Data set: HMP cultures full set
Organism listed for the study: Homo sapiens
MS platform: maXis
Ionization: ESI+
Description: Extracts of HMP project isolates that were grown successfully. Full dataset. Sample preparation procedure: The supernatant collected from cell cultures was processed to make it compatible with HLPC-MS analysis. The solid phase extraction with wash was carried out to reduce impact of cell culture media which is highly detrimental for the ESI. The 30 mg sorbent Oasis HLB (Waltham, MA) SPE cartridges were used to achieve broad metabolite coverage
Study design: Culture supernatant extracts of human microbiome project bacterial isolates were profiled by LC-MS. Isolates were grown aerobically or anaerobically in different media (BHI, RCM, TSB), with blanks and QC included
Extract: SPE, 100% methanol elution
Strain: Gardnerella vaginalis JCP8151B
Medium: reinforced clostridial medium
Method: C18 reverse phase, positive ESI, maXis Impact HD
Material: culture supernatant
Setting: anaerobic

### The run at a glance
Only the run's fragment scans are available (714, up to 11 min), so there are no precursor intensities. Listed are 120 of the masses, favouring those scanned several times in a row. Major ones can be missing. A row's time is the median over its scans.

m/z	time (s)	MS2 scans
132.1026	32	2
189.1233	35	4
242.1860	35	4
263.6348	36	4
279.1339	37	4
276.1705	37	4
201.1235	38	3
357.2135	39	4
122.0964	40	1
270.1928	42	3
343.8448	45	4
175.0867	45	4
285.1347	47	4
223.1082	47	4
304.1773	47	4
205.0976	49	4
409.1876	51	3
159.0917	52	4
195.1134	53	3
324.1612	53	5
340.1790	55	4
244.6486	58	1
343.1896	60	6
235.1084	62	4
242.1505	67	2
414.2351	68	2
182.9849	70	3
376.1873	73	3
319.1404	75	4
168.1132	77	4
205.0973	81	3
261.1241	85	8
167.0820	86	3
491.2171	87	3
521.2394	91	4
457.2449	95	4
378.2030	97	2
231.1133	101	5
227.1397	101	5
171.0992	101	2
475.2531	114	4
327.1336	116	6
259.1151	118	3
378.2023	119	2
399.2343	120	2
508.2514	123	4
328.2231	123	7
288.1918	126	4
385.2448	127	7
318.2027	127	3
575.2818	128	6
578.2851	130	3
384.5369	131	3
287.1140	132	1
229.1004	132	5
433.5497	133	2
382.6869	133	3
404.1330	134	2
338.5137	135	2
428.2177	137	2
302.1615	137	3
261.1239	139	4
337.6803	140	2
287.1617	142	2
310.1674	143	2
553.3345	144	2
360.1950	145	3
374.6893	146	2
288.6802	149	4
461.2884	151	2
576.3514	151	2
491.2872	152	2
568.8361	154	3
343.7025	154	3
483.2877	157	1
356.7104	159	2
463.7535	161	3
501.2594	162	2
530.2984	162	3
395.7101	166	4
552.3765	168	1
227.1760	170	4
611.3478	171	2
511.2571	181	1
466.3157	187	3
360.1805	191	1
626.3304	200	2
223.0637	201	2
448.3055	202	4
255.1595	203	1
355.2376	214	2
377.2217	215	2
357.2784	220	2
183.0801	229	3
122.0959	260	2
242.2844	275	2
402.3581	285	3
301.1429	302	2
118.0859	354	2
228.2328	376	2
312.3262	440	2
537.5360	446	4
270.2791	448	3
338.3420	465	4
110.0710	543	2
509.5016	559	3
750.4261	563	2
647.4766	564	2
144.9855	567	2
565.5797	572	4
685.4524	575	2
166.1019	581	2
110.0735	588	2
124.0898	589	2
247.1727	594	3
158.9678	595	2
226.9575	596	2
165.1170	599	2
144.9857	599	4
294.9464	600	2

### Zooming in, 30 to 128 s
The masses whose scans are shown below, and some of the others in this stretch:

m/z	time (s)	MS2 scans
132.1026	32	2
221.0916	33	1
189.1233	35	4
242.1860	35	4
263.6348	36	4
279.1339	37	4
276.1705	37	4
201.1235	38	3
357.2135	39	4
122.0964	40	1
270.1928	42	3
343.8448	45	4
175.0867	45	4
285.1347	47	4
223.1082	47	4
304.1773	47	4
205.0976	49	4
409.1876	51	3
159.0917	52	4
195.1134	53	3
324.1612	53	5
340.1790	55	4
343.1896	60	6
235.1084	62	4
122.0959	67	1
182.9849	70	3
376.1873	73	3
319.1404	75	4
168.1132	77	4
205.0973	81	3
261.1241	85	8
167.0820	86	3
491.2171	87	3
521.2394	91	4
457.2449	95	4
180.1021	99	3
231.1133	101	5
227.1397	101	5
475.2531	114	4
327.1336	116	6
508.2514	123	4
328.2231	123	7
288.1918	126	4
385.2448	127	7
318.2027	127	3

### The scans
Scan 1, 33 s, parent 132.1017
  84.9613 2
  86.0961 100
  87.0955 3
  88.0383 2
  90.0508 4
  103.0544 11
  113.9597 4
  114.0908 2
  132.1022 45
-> Ion formula C6H14NO2+; adduct and structure open. Likely class: Carboxylic acids and derivatives. Possibly formed in the source.
Peak formulas, by exact mass: 132.1022: C6H14NO2+ precursor | 86.0961: C5H12N+

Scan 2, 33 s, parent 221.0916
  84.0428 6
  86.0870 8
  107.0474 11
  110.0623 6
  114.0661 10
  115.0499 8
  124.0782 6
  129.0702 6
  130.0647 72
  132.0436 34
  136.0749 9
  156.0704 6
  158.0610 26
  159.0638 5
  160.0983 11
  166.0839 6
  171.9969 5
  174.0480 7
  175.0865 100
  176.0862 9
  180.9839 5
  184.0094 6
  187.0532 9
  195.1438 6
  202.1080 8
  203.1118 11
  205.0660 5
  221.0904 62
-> Ion C11H13N2O3+, likely [M+H]+ of C11H12N2O3; structure open.
Peak formulas, by exact mass: 221.0904: C11H13N2O3+ precursor | 175.0865: C10H11N2O+ | 160.0983: C10H12N2+• | 136.0749: C8H10NO+ | 132.0436: C8H6NO+ | 130.0647: C9H8N+ | 129.0702: C10H9+ | 115.0499: C4H7N2O2+
Candidates for C11H12N2O3 [M+H]+, with the chance of each: Oxindolylalanine, NC(CC1C(=O)Nc2ccccc21)C(=O)O 52% | 2-(3-amino-2-oxo-3,4-dihydro-1H-quinolin-4-yl)acetic acid, NC1C(=O)Nc2ccccc2C1CC(=O)O 4% | other 44%

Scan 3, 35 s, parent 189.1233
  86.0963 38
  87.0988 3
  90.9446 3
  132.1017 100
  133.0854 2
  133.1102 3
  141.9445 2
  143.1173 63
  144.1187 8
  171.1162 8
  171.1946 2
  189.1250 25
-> Ion C8H17N2O3+, likely [M+H]+ of C8H16N2O3; structure open. Likely class: Carboxylic acids and derivatives.
Peak formulas, by exact mass: 189.1250: C8H17N2O3+ precursor | 143.1173: C7H15N2O+ | 132.1017: C6H14NO2+ | 86.0963: C5H12N+
Candidates for C8H16N2O3 [M+H]+, with the chance of each: Gly-Ile, CCC(C)C(NC(=O)CN)C(=O)O 17% | other 83%

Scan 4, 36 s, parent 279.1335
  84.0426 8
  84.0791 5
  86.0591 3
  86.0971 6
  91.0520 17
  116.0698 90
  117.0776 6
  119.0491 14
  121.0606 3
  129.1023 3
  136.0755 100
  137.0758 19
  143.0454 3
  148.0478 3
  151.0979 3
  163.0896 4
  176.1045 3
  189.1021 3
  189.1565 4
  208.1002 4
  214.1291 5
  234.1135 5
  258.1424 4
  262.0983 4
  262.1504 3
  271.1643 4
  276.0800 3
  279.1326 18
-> [M+H]+ of C14H18N2O4. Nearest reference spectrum tyrosyl-proline, NC(Cc1ccc(O)cc1)C(=O)N1CCCC1C(=O)O; the fit is partial, so an isomer is as likely. Belongs to Carboxylic acids and derivatives.
Peak formulas, by exact mass: 279.1326: C14H19N2O4+ precursor | 234.1135: C13H16NO3+ | 136.0755: C8H10NO+ | 121.0606: C3H9N2O3+ | 119.0491: C8H7O+ | 116.0698: C5H10NO2+ | 86.0971: C5H12N+

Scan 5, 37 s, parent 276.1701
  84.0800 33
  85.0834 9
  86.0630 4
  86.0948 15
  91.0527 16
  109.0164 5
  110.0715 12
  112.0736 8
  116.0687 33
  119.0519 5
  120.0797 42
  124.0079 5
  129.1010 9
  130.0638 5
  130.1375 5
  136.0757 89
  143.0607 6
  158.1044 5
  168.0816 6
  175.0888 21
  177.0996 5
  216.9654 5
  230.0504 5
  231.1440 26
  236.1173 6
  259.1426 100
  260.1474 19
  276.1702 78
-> Ion formula C15H22N3O2+; adduct and structure open. Likely class: Carboxylic acids and derivatives.
Peak formulas, by exact mass: 276.1702: C15H22N3O2+ precursor | 259.1426: C15H19N2O2+ | 168.0816: C12H10N+ | 143.0607: C9H7N2+ | 136.0757: C8H10NO+ | 130.0638: C9H8N+ | 129.1010: C6H13N2O+ | 110.0715: C5H8N3+ | 84.0800: C5H10N+
Candidates for C15H21N3O2 [M+H]+, with the chance of each: 3-(4-aminobutyl)-6-benzylpiperazine-2,5-dione, NCCCCC1NC(=O)C(Cc2ccccc2)NC1=O 22% | CC(C)C1(C)N=C(C(N)Cc2ccc(O)cc2)NC1=O 6% | other 72%

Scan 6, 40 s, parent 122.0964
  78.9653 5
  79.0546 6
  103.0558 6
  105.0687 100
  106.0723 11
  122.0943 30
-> Ion formula C8H12N+; adduct and structure open. Likely class: Benzene and substituted derivatives.
Peak formulas, by exact mass: 105.0687: C8H9+ | 79.0546: C6H7+

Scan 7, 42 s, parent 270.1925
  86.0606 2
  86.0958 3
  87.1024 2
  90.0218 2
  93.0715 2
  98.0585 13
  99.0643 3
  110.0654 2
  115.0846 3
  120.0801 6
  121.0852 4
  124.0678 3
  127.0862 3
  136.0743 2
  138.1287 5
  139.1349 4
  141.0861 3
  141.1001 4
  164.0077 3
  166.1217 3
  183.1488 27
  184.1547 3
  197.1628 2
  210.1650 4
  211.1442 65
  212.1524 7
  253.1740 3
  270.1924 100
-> Ion C12H24N5O2+, likely [M+H]+ of C12H23N5O2; structure open. Likely class: Carboxylic acids and derivatives.
Peak formulas, by exact mass: 270.1924: C12H24N5O2+ precursor | 211.1442: C11H19N2O2+ | 183.1488: C10H19N2O+ | 166.1217: C10H16NO+ | 127.0862: C6H11N2O+ | 86.0958: C5H12N+
Candidates for C12H23N5O2 [M+H]+, with the chance of each: cyclo(L-Leu-Arg), CC(C)CC1NC(=O)C(CCCNC(=N)N)NC1=O 49% | CCC(C)C1NC(=O)C(CCCNC(=N)N)NC1=O (in silico) 8% | other 43%

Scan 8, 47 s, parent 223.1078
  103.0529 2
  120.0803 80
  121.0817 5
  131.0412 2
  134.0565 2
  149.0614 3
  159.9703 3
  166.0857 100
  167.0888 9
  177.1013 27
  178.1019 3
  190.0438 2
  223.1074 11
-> [M+H]+, C11H14N2O3, N(C(=O)CN)C(Cc1ccccc1)C(=O)O, Glycyl-L-phenylalanine [level 2]. Compound class: Carboxylic acids and derivatives.
Peak formulas, by exact mass: 223.1074: C11H15N2O3+ precursor | 177.1013: C10H13N2O+ | 166.0857: C9H12NO2+ (piece *NC(Cc1ccccc1)C(=O)O) | 103.0529: C8H7+

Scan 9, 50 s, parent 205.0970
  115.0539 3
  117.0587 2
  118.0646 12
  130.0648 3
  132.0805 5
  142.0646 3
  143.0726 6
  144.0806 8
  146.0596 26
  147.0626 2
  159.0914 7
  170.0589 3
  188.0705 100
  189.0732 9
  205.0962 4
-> Level 2: Tryptophan | C11H12N2O2 | [M+H]+ | NC(Cc1c[nH]c2ccccc12)C(=O)O The isomer O=C(O)CNCc1c[nH]c2ccccc12 fits about as well. Class: Indoles and derivatives.
Peak formulas, by exact mass: 205.0962: C11H13N2O2+ precursor | 188.0705: C11H10NO2+ | 170.0589: C11H8NO+ | 159.0914: C10H11N2+ | 146.0596: C9H8NO+ | 144.0806: C10H10N+ | 142.0646: C10H8N+ | 132.0805: C9H10N+ | 130.0648: C9H8N+ | 118.0646: C8H8N+ | 115.0539: C9H7+

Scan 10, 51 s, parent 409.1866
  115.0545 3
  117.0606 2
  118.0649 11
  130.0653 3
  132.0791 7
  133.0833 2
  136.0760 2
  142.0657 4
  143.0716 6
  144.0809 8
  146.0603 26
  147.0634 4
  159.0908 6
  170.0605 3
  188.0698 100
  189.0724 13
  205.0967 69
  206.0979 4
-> Elutes with scan 9, and together they fit one molecule, C11H12N2O2, as [M+H]+ there and [2M+H]+ here. That would make the ion C22H25N4O4+.
Peak formulas, by exact mass: 205.0967: C11H13N2O2+ | 188.0698: C11H10NO2+ | 159.0908: C10H11N2+ | 146.0603: C9H8NO+ | 144.0809: C10H10N+ | 132.0791: C9H10N+ | 118.0649: C8H8N+

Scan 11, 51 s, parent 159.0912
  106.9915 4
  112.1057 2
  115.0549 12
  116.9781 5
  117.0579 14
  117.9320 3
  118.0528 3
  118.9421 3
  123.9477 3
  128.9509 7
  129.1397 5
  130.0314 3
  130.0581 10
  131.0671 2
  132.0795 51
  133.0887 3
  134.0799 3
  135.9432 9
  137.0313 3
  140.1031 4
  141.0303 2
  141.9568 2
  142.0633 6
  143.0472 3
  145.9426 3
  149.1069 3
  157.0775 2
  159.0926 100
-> Ion C10H11N2+, likely [M+H]+ of C10H10N2; structure open.
Peak formulas, by exact mass: 159.0926: C10H11N2+ precursor | 132.0795: C9H10N+ | 117.0579: C8H7N+• | 115.0549: C9H7+
Candidates for C10H10N2 [M+H]+, with the chance of each: 1,5-Naphthalenediamine, Nc1cccc2c(N)cccc12 25% | 5,6-dimethylisoindol-1-imine, Cc1cc2c(cc1C)C(=N)N=C2 8% | other 67%

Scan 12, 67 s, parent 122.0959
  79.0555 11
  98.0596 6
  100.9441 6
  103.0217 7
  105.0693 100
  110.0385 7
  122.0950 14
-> Ion formula C8H12N+; adduct and structure open.
Peak formulas, by exact mass: 122.0950: C8H12N+ precursor | 105.0693: C8H9+

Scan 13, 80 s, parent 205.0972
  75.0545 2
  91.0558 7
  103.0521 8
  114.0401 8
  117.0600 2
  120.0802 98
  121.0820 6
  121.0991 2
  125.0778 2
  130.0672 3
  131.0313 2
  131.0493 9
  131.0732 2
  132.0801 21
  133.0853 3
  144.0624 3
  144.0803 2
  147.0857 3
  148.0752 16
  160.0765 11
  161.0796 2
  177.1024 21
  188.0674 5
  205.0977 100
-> Ion C11H13N2O2+, likely [M+H]+ of C11H12N2O2; structure open. Likely class: Carboxylic acids and derivatives.
Peak formulas, by exact mass: 205.0977: C11H13N2O2+ precursor | 177.1024: C10H13N2O+ | 160.0765: C10H10NO+ | 148.0752: C9H10NO+ | 132.0801: C9H10N+ | 131.0493: C9H7O+
Candidates for C11H12N2O2 [M+H]+, with the chance of each: O=C1CNC(=O)C(Cc2ccccc2)N1 34% | other 66%

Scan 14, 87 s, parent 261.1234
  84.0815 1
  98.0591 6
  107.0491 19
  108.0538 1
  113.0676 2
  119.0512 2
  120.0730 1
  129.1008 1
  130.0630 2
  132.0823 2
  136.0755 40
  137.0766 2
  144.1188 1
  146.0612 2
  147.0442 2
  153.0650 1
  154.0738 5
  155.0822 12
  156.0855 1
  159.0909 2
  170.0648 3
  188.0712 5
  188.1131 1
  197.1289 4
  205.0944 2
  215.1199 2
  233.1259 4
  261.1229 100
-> Ion formula C14H17N2O3+; adduct and structure open. Likely class: Carboxylic acids and derivatives. Possibly formed in the source.
Peak formulas, by exact mass: 261.1229: C14H17N2O3+ precursor | 233.1259: C13H17N2O2+ | 188.0712: C11H10NO2+ | 159.0909: C10H11N2+ | 155.0822: C7H11N2O2+ | 154.0738: C7H10N2O2+• | 147.0442: C9H7O2+ | 136.0755: C8H10NO+ | 107.0491: C7H7O+ | 98.0591: C5H8NO+

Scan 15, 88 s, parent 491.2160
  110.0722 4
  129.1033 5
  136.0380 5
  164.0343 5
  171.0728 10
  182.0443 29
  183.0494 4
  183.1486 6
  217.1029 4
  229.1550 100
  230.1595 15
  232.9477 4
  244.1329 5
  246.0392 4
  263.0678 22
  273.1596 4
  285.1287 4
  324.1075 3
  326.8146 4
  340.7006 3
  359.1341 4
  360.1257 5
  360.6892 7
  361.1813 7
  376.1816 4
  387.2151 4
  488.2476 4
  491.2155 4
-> Ion C20H35N4O8S+, likely [M+H]+ of C20H34N4O8S; structure open. Likely class: Polypeptides.
Peak formulas, by exact mass: 491.2155: C20H35N4O8S+ precursor | 360.1257: C19H22NO4S+ | 244.1329: C15H18NO2+ | 229.1550: C11H21N2O3+ | 183.1486: C10H19N2O+ | 182.0443: C8H8NO4+ | 164.0343: C8H6NO3+ | 136.0380: C7H6NO2+
Candidates for C20H34N4O8S [M+H]+, with the chance of each: CC(C)CC(NC(=O)C1CCCN1C(=O)C(CC(=O)O)NC(=O)C(N)CCS(C)=O)C(=O)O (in silico) 6% | CCC(C)C(NC(=O)C1CCCN1C(=O)C(CCS(C)=O)NC(=O)C(N)CC(=O)O)C(=O)O (in silico) 5% | other 89%

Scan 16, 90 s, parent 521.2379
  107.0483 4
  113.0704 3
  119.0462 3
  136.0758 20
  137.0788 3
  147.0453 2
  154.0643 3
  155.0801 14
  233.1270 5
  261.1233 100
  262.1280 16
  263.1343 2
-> Ion formula C28H33N4O6+; adduct and structure open. Likely class: Carboxylic acids and derivatives.
Peak formulas, by exact mass: 261.1233: C14H17N2O3+ | 233.1270: C13H17N2O2+ | 155.0801: C7H11N2O2+ | 136.0758: C8H10NO+ | 107.0483: C7H7O+

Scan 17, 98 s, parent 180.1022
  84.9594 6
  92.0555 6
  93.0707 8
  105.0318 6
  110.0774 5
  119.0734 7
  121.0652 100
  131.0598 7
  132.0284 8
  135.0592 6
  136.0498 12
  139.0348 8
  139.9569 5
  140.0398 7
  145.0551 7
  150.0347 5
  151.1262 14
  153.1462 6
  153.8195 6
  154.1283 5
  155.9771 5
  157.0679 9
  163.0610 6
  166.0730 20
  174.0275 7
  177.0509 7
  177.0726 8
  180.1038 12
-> Ion formula C10H14NO2+; adduct and structure open.
Peak formulas, by exact mass: 121.0652: C8H9O+ | 93.0707: C7H9+

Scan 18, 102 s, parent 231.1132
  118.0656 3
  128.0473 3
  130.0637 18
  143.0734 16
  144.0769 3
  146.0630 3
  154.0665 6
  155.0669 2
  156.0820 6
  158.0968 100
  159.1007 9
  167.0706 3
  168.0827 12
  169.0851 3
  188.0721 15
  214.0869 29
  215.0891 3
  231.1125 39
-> Neutral formula C13H14N2O2 ([M+H]+); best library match Tetrahydroharman-3-carboxylic acid, SMILES CC1NC(C(=O)O)Cc2c1[nH]c1ccccc21. Stereochemistry is not determined. (Alkaloids and derivatives / Harmala alkaloids).
Peak formulas, by exact mass: 231.1125: C13H15N2O2+ precursor | 214.0869: C13H12NO2+ | 158.0968: C11H12N+ | 143.0734: C10H9N+• | 130.0637: C9H8N+ indolylmethyl (quinolinium) | 118.0656: C8H8N+

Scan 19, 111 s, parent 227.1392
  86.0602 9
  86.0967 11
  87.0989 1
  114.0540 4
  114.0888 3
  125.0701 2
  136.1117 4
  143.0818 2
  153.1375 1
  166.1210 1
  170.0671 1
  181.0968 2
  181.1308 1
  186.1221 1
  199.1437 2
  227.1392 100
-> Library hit: cyclo(L-Leu-L-4-Hyp); C11H18N2O3; [M+H]+; CC(C)CC1NC(=O)C2CC(O)CN2C1=O. Regioisomers cannot be ruled out by MS2. Class: Organic acids and derivatives / Carboxylic acids and derivatives.
Peak formulas, by exact mass: 227.1392: C11H19N2O3+ precursor | 199.1437: C10H19N2O2+ | 153.1375: C9H17N2+ | 143.0818: C6H11N2O2+ | 136.1117: C9H14N+ | 114.0540: C5H8NO2+ | 86.0967: C5H12N+ | 86.0602: C4H8NO+

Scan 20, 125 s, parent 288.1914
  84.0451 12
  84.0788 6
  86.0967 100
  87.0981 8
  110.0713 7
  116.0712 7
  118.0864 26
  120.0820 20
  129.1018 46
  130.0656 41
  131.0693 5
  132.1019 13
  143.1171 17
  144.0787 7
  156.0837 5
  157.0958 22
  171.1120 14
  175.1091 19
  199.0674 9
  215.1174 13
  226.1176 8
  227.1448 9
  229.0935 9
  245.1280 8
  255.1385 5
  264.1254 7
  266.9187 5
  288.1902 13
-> Ion C13H26N3O4+, likely [M+H]+ of C13H25N3O4; structure open.
Peak formulas, by exact mass: 288.1902: C13H26N3O4+ precursor | 226.1176: C10H16N3O3+ | 175.1091: C10H13N3+• | 171.1120: C8H15N2O2+ | 157.0958: C7H13N2O2+ | 143.1171: C7H15N2O+ | 132.1019: C6H14NO2+ | 130.0656: C9H8N+ | 129.1018: C6H13N2O+ | 118.0864: C5H12NO2+ | 116.0712: C5H10NO2+ | 110.0713: C5H8N3+ | 86.0967: C5H12N+ | 84.0451: C4H6NO+
Candidates for C13H25N3O4 [M+H]+, with the chance of each: Ile-Gly-Val, CCC(C)C(N)C(=O)NCC(=O)NC(C(=O)O)C(C)C 14% | Leu-Gly-Val, CC(C)CC(N)C(=O)NCC(=O)NC(C(=O)O)C(C)C 13% | other 73%

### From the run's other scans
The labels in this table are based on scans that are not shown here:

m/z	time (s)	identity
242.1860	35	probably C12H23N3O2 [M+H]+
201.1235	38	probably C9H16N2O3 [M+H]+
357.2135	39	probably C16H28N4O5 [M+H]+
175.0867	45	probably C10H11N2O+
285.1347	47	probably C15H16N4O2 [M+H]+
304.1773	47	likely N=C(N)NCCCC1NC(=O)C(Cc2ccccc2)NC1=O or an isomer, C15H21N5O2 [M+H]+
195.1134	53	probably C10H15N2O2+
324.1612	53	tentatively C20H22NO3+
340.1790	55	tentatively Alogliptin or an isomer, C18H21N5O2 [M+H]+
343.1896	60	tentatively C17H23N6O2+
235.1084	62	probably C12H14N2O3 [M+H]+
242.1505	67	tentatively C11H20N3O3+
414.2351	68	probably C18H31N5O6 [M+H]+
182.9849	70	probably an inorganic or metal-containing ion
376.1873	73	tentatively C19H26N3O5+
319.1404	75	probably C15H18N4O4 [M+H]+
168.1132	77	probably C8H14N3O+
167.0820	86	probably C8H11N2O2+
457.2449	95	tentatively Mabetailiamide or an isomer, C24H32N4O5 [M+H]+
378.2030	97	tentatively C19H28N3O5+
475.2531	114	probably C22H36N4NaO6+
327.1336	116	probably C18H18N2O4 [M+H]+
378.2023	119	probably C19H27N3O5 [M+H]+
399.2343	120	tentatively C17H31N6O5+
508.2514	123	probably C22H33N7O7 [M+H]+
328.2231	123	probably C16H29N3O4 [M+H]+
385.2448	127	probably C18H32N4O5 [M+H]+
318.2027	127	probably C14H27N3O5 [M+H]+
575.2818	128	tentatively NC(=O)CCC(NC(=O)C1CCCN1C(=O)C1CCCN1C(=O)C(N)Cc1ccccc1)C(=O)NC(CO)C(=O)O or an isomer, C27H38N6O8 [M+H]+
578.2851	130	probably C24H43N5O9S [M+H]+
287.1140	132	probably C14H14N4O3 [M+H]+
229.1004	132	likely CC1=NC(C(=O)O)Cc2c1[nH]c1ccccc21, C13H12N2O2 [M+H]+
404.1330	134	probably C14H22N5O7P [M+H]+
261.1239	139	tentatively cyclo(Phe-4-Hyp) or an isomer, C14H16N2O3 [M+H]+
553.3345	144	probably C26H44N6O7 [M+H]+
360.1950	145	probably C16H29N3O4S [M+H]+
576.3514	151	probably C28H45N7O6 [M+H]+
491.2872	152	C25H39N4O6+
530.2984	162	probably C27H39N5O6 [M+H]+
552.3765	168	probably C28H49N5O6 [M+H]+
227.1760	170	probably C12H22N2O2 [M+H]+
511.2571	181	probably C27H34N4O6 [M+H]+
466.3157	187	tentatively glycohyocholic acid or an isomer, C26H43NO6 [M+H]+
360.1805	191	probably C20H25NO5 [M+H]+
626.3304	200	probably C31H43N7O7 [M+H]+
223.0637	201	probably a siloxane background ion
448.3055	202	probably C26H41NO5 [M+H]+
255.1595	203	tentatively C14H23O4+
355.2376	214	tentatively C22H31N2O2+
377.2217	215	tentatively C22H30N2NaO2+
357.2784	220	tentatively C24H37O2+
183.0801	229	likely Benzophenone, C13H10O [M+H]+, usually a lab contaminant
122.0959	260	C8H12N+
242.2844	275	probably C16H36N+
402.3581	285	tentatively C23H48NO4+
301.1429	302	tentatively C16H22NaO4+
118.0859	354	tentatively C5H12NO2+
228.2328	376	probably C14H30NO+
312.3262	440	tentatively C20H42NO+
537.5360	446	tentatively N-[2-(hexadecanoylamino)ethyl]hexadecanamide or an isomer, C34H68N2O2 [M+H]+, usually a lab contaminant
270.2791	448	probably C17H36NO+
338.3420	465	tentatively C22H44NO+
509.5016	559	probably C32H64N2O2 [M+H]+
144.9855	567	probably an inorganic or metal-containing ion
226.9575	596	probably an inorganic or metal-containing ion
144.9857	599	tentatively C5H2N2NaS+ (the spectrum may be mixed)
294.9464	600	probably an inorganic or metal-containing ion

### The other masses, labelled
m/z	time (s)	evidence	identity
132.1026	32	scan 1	C6H14NO2+
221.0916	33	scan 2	probably C11H12N2O3 [M+H]+
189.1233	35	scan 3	probably C8H16N2O3 [M+H]+
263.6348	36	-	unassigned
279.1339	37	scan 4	tentatively tyrosyl-proline or an isomer, C14H18N2O4 [M+H]+
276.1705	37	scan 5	C15H22N3O2+
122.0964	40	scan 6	C8H12N+
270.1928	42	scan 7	probably C12H23N5O2 [M+H]+
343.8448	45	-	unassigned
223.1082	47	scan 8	putatively Glycyl-L-phenylalanine, C11H14N2O3 [M+H]+
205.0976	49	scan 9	putatively Tryptophan or an isomer, C11H12N2O2 [M+H]+
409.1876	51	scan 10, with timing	probably [2M+H]+ of the molecule that gives 205.0976 (putatively Tryptophan or an isomer)
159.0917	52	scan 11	probably C10H10N2 [M+H]+
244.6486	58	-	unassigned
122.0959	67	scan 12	C8H12N+
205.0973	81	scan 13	probably C11H12N2O2 [M+H]+
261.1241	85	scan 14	C14H17N2O3+
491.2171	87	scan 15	probably C20H34N4O8S [M+H]+
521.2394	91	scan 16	C28H33N4O6+
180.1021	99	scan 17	C10H14NO2+
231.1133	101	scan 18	putatively Tetrahydroharman-3-carboxylic acid, C13H14N2O2 [M+H]+
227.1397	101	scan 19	putatively cyclo(L-Leu-L-4-Hyp) or an isomer, C11H18N2O3 [M+H]+
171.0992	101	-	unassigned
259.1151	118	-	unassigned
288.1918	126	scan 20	probably C13H25N3O4 [M+H]+
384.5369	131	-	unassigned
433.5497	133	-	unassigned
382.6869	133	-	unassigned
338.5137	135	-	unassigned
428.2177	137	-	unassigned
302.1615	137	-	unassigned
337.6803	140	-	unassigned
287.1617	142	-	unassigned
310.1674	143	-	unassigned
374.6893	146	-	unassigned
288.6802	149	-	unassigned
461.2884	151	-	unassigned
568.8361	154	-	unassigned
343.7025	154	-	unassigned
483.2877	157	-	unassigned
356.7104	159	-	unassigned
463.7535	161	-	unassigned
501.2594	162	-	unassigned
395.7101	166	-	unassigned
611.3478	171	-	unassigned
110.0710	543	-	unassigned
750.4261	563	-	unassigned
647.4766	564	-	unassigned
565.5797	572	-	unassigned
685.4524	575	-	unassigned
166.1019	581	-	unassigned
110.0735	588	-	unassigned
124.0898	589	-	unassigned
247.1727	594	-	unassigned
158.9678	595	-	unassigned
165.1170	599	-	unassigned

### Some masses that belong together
- At 49 s, 2 masses probably come from one molecule, putatively Tryptophan or an isomer (C11H12N2O2): 205.0976 [M+H]+ and 409.1876 [2M+H]+.